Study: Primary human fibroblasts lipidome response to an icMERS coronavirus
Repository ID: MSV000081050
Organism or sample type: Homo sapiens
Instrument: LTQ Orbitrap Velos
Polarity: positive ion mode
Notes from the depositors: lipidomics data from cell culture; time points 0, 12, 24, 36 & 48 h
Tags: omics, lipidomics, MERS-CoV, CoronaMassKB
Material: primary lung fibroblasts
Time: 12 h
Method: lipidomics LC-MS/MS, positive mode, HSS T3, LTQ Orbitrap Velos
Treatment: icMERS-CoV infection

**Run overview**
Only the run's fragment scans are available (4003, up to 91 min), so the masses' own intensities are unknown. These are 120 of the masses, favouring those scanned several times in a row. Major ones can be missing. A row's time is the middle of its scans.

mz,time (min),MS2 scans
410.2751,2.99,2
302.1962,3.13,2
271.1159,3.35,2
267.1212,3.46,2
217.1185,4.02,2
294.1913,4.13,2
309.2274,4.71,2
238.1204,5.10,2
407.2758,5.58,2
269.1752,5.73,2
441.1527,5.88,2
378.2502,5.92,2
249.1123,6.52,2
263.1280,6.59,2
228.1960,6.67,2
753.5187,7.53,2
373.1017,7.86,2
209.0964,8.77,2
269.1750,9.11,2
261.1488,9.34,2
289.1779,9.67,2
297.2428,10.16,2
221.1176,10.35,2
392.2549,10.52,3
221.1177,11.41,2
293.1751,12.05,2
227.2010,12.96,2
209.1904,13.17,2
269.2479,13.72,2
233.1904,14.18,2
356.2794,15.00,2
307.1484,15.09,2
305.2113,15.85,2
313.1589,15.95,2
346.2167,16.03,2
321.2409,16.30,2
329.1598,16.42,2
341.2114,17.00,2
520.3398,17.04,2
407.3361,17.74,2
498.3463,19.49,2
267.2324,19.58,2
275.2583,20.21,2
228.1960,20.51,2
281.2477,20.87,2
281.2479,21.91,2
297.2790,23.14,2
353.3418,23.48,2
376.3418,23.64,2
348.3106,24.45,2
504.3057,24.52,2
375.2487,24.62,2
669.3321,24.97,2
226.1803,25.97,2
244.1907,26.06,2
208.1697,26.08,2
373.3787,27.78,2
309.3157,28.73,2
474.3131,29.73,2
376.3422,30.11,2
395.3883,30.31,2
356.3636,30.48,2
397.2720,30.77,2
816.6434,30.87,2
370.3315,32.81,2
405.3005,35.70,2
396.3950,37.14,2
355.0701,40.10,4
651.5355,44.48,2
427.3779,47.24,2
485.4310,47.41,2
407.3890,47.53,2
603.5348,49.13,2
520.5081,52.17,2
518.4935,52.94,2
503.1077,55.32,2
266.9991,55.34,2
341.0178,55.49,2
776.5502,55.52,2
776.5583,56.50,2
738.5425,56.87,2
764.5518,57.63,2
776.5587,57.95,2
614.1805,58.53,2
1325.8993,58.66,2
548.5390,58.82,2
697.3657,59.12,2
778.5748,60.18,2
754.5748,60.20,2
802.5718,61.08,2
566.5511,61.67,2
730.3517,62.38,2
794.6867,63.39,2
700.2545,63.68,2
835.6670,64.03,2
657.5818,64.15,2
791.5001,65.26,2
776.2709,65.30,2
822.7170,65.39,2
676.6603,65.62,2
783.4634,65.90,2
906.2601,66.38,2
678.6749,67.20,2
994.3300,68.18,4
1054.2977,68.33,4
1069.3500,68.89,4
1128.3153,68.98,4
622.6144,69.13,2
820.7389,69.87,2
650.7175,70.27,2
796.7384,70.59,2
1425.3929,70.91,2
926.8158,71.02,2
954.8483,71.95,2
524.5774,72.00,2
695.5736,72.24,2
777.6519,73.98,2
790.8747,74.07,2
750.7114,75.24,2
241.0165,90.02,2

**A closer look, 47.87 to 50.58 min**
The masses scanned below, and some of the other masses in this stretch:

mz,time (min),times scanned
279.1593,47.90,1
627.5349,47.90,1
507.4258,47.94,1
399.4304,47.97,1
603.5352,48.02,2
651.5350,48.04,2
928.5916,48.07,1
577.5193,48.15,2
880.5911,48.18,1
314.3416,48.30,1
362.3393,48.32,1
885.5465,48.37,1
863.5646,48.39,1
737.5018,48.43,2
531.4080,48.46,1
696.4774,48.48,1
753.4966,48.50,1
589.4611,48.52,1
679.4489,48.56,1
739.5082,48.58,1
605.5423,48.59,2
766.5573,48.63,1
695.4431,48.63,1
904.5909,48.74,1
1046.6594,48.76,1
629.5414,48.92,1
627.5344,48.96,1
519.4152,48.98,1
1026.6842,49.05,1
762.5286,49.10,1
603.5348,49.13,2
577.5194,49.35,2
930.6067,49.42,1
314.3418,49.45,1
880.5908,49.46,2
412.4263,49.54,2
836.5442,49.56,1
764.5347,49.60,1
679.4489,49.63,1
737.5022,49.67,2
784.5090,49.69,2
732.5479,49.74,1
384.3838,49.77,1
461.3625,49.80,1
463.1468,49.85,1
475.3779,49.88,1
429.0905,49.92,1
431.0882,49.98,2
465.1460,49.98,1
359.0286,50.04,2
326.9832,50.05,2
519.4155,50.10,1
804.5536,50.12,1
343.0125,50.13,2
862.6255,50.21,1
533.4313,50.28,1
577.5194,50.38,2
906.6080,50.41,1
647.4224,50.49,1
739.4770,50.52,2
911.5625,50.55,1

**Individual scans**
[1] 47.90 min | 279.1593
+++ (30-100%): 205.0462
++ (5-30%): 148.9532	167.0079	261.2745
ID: Composition C16H23O4+; not identified further. This scan alone may not settle the call. Some main peaks are unassigned, so the spectrum may be mixed.

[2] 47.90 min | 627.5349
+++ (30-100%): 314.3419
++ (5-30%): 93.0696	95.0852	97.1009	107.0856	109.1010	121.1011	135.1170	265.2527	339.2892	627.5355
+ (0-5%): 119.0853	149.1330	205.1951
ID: Ion formula probably C41H71O4+. Some main peaks are unassigned, so the spectrum may be mixed.

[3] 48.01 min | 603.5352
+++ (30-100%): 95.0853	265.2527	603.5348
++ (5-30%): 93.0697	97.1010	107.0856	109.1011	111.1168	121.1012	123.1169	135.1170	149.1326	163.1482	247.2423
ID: Likely formula C39H72O5 ([M+H-H2O]+, ion C39H71O4+). Estimated probability 0.96.
Peak formulas, by exact mass:
m/z 93.0697 C7H9+
m/z 95.0853 C7H11+
m/z 97.1010 C7H13+
m/z 107.0856 C8H11+
m/z 109.1011 C8H13+
m/z 111.1168 C8H15+
m/z 121.1012 C9H13+
m/z 123.1169 C9H15+
m/z 135.1170 C10H15+
m/z 149.1326 C11H17+
m/z 163.1482 C12H19+
m/z 247.2423 C18H31+
m/z 265.2527 C18H33O+
m/z 603.5348 precursor

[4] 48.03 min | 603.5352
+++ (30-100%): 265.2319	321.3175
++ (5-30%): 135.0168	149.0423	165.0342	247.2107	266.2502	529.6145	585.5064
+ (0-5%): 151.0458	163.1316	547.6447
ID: Ion formula probably C39H71O4+. Some main peaks are unassigned, so the spectrum may be mixed.

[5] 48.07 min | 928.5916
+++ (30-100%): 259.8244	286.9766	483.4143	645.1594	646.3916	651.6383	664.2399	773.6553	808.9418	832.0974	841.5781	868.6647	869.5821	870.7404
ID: Ion formula probably C49H87NO13P+.

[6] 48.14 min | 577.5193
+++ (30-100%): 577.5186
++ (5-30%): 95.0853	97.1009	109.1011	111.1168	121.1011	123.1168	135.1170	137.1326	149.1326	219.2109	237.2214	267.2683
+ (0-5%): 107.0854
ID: Composition C37H69O4+; not identified further. Estimated probability 1.00.
Peak formulas, by exact mass:
m/z 95.0853 C7H11+
m/z 97.1009 C7H13+
m/z 107.0854 C8H11+
m/z 109.1011 C8H13+
m/z 111.1168 C8H15+
m/z 121.1011 C9H13+
m/z 123.1168 C9H15+
m/z 135.1170 C10H15+
m/z 137.1326 C10H17+
m/z 149.1326 C11H17+
m/z 219.2109 C16H27+
m/z 237.2214 C16H29O+
m/z 267.2683 C18H35O+
m/z 577.5186 precursor

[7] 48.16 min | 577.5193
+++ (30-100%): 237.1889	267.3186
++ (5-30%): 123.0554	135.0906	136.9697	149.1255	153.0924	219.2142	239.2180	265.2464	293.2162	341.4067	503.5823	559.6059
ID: Composition C37H69O4+; not identified further. This scan alone may not settle the call. Some main peaks are unassigned, so the spectrum may be mixed.

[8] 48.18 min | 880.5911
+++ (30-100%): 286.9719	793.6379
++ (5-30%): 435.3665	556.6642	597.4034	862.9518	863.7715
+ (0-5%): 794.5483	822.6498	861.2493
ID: Ion formula probably C45H87NO13P+.

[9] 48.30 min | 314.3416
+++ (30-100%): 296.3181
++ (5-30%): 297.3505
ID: Ion formula probably C20H44NO+. This scan alone may not settle the call. Some main peaks are unassigned, so the spectrum may be mixed.

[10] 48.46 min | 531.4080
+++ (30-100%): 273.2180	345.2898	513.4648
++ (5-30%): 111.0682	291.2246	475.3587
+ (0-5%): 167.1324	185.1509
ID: Ion formula probably C30H59O5S+. This scan alone may not settle the call. Some main peaks are unassigned, so the spectrum may be mixed.

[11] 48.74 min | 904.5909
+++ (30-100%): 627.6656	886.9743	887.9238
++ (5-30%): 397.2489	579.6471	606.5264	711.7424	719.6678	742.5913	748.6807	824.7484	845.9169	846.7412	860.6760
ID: Ion formula probably C47H87NO13P+. Some main peaks are unassigned, so the spectrum may be mixed.

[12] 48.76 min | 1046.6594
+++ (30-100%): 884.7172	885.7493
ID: Ion formula probably C52H97NNaO18+. This ion alone may not settle the call.

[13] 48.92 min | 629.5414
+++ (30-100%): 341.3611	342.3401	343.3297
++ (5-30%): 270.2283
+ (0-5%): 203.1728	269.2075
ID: Ion formula probably C41H71O4+. The selected precursor is its M+2 isotope peak.

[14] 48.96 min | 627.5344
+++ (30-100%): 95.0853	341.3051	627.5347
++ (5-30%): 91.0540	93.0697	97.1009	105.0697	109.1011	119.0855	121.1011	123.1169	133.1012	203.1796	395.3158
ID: Ion formula probably C41H71O4+.
Peak formulas, by exact mass:
m/z 91.0540 C7H7+
m/z 93.0697 C7H9+
m/z 95.0853 C7H11+
m/z 97.1009 C7H13+
m/z 105.0697 C8H9+
m/z 109.1011 C8H13+
m/z 119.0855 C9H11+
m/z 121.1011 C9H13+
m/z 123.1169 C9H15+
m/z 133.1012 C10H13+
m/z 203.1796 C15H23+
m/z 341.3051 C21H41O3+
m/z 395.3158 C24H43O4+
m/z 627.5347 precursor

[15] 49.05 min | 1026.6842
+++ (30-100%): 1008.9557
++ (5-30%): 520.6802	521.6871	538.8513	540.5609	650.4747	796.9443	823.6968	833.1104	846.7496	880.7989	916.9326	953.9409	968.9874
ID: Ion formula probably C52H98NO18+. The selected precursor is its M+2 isotope peak.

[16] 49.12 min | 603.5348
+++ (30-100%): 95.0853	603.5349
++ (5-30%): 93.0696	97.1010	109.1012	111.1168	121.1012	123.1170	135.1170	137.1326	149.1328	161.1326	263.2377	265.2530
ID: Likely formula C39H72O5 ([M+H-H2O]+, ion C39H71O4+). Estimated probability 0.91.
Peak formulas, by exact mass:
m/z 93.0696 C7H9+
m/z 95.0853 C7H11+
m/z 97.1010 C7H13+
m/z 109.1012 C8H13+
m/z 111.1168 C8H15+
m/z 121.1012 C9H13+
m/z 123.1170 C9H15+
m/z 135.1170 C10H15+
m/z 137.1326 C10H17+
m/z 149.1328 C11H17+
m/z 161.1326 C12H17+
m/z 263.2377 C18H31O+
m/z 265.2530 C18H33O+
m/z 603.5349 precursor

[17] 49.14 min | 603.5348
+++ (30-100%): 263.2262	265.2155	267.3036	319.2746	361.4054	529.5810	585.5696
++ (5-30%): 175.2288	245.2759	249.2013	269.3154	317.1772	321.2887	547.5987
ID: Ion formula probably C39H71O4+.

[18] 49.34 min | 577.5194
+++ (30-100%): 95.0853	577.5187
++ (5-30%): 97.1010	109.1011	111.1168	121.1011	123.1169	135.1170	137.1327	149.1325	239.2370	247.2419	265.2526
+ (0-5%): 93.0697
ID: Composition C37H69O4+; not identified further. Estimated probability 1.00.
Peak formulas, by exact mass:
m/z 93.0697 C7H9+
m/z 95.0853 C7H11+
m/z 97.1010 C7H13+
m/z 109.1011 C8H13+
m/z 111.1168 C8H15+
m/z 121.1011 C9H13+
m/z 123.1169 C9H15+
m/z 135.1170 C10H15+
m/z 137.1327 C10H17+
m/z 149.1325 C11H17+
m/z 239.2370 C16H31O+
m/z 247.2419 C18H31+
m/z 265.2526 C18H33O+
m/z 577.5187 precursor

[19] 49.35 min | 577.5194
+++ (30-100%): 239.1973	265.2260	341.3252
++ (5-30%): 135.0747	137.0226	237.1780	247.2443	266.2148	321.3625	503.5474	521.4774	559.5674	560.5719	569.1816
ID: Ion formula probably C37H69O4+. Some main peaks are unassigned, so the spectrum may be mixed.

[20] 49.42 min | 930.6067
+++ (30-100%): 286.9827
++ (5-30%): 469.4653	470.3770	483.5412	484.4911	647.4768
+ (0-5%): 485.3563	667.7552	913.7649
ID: Tentatively the lipid PI 40:5 (C49H85O13P, [M+NH4]+). Estimated probability 0.65.
Peak formulas, by exact mass:
m/z 469.4653 C33H59N+•

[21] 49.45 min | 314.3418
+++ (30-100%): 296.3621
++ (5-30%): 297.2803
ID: Ion formula probably C20H44NO+. Some main peaks are unassigned, so the spectrum may be mixed.

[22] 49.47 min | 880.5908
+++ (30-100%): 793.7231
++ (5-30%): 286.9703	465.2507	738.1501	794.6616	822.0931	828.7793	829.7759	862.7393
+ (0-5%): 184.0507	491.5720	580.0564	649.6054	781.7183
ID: Ion formula probably C45H87NO13P+. Some main peaks are unassigned, so the spectrum may be mixed.

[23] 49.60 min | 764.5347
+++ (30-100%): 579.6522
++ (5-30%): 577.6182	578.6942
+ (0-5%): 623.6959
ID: Ion formula probably C40H77NO10P+. The selected precursor is its M+2 isotope peak.

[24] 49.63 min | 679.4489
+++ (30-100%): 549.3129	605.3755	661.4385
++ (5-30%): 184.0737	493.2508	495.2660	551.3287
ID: Formula candidates: C42H64O5P+, score 0.44; C32H63N4O11+, score 0.16. Losses from the precursor: H2O to 661.4385.

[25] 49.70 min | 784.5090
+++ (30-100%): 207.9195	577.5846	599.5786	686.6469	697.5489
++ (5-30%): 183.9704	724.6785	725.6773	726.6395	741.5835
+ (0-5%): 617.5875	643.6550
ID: Ion formula probably C40H76NNaO10P+. This ion alone may not settle the call.

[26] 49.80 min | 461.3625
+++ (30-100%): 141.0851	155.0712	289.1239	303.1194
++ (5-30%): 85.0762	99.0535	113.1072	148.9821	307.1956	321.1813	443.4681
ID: Composition C29H49O4+; not identified further. This scan alone may not settle the call. Some main peaks are unassigned, so the spectrum may be mixed.

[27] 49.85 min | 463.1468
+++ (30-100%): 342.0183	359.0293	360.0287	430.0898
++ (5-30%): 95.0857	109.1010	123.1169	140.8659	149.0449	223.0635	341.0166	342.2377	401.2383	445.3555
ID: By mass alone: 123.1169 C9H15+, 109.1010 C8H13+, 95.0857 C7H11+.

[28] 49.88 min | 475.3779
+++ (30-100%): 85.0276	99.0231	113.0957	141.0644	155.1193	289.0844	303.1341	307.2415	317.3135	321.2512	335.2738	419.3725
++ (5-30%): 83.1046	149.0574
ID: Ion formula probably C30H51O4+. This scan alone may not settle the call. Some main peaks are unassigned, so the spectrum may be mixed.

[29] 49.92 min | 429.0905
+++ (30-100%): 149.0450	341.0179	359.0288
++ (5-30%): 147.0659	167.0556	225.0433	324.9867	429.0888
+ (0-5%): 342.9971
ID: Reads as siloxane background ion. Estimated probability 0.95.

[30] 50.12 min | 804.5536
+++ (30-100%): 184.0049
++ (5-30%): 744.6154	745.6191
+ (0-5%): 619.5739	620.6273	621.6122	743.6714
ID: Ion formula probably C46H79NO8P+. This scan alone may not settle the call. Some main peaks are unassigned, so the spectrum may be mixed.

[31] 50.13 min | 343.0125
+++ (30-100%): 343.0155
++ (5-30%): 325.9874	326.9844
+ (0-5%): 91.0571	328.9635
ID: Reads as inorganic or metal-containing ion. Estimated probability 0.80.

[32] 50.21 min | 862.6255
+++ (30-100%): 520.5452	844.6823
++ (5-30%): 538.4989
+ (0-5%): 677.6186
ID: Ion formula probably C46H88NO13+. This scan alone may not settle the call. Some main peaks are unassigned, so the spectrum may be mixed.

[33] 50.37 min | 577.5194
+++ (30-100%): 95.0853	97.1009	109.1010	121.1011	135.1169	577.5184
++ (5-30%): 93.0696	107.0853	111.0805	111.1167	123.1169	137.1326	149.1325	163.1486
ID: Composition C37H69O4+; not identified further. Estimated probability 1.00.
Peak formulas, by exact mass:
m/z 93.0696 C7H9+
m/z 95.0853 C7H11+
m/z 97.1009 C7H13+
m/z 107.0853 C8H11+
m/z 109.1010 C8H13+
m/z 111.0805 C7H11O+
m/z 111.1167 C8H15+
m/z 121.1011 C9H13+
m/z 123.1169 C9H15+
m/z 135.1169 C10H15+
m/z 137.1326 C10H17+
m/z 149.1325 C11H17+
m/z 163.1486 C12H19+
m/z 577.5184 precursor

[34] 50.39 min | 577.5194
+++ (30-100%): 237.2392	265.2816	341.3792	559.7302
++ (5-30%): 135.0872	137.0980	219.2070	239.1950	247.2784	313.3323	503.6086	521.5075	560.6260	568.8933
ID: Ion formula probably C37H69O4+.

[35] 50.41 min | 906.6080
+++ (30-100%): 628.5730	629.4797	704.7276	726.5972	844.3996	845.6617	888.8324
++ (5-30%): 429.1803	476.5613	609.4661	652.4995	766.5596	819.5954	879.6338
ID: Ion formula probably C47H89NO13P+. This scan alone may not settle the call.

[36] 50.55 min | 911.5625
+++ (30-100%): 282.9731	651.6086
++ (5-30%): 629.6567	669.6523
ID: Probably PI 38:3, C47H85O13P, as [M+Na]+. This ion alone may not settle the call. Estimated probability 0.71.
Peak formulas, by exact mass:
m/z 651.6086 C45H79O2+

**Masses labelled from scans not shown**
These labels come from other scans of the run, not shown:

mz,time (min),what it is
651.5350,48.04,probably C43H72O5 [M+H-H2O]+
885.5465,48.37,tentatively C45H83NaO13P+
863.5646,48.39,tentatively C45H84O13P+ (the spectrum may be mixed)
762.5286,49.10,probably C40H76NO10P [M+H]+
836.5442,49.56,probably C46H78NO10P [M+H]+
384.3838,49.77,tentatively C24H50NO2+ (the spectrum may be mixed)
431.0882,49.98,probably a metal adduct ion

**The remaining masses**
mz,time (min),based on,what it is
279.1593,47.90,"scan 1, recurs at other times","probably C16H23O4+ (the spectrum may be mixed) (perhaps background, or a peak's tail)"
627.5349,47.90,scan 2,tentatively C41H71O4+ (the spectrum may be mixed)
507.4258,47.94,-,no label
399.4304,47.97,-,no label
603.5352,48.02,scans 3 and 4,probably C39H72O5 [M+H-H2O]+
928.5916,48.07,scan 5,tentatively C49H87NO13P+
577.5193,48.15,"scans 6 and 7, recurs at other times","C37H69O4+ (perhaps background, or a peak's tail)"
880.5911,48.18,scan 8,tentatively C45H87NO13P+
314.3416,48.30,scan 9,tentatively C20H44NO+ (the spectrum may be mixed)
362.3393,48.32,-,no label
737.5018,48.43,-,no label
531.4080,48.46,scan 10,tentatively C30H59O5S+ (the spectrum may be mixed)
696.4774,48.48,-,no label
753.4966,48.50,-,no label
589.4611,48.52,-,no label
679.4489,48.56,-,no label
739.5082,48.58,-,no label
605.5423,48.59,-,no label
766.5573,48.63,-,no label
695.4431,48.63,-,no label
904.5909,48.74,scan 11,tentatively C47H87NO13P+ (the spectrum may be mixed)
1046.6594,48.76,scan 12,tentatively C52H97NNaO18+
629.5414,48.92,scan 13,perhaps an isotope peak of C41H71O4+
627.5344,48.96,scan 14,tentatively C41H71O4+
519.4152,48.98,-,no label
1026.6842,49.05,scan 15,perhaps an isotope peak of C52H98NO18+
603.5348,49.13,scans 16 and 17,probably C39H72O5 [M+H-H2O]+
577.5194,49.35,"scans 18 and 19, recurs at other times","C37H69O4+ (perhaps background, or a peak's tail)"
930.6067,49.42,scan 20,"tentatively PI 40:5, C49H85O13P [M+NH4]+"
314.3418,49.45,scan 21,tentatively C20H44NO+ (the spectrum may be mixed)
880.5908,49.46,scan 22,tentatively C45H87NO13P+ (the spectrum may be mixed)
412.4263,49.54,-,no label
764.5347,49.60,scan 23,perhaps an isotope peak of C40H77NO10P+
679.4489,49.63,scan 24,no label
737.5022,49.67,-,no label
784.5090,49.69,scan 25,tentatively C40H76NNaO10P+
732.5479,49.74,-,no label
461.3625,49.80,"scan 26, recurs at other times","probably C29H49O4+ (the spectrum may be mixed) (perhaps background, or a peak's tail)"
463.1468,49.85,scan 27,no label
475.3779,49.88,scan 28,tentatively C30H51O4+ (the spectrum may be mixed)
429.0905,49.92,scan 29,probably a siloxane background ion
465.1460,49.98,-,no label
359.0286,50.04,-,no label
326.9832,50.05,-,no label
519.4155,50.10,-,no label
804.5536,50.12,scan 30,tentatively C46H79NO8P+ (the spectrum may be mixed)
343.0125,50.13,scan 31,probably an inorganic or metal-containing ion
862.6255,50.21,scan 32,tentatively C46H88NO13+ (the spectrum may be mixed)
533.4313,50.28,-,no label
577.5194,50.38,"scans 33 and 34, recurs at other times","C37H69O4+ (perhaps background, or a peak's tail)"
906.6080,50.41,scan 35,tentatively C47H89NO13P+
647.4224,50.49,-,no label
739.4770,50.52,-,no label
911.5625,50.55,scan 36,"likely PI 38:3, C47H85O13P [M+Na]+"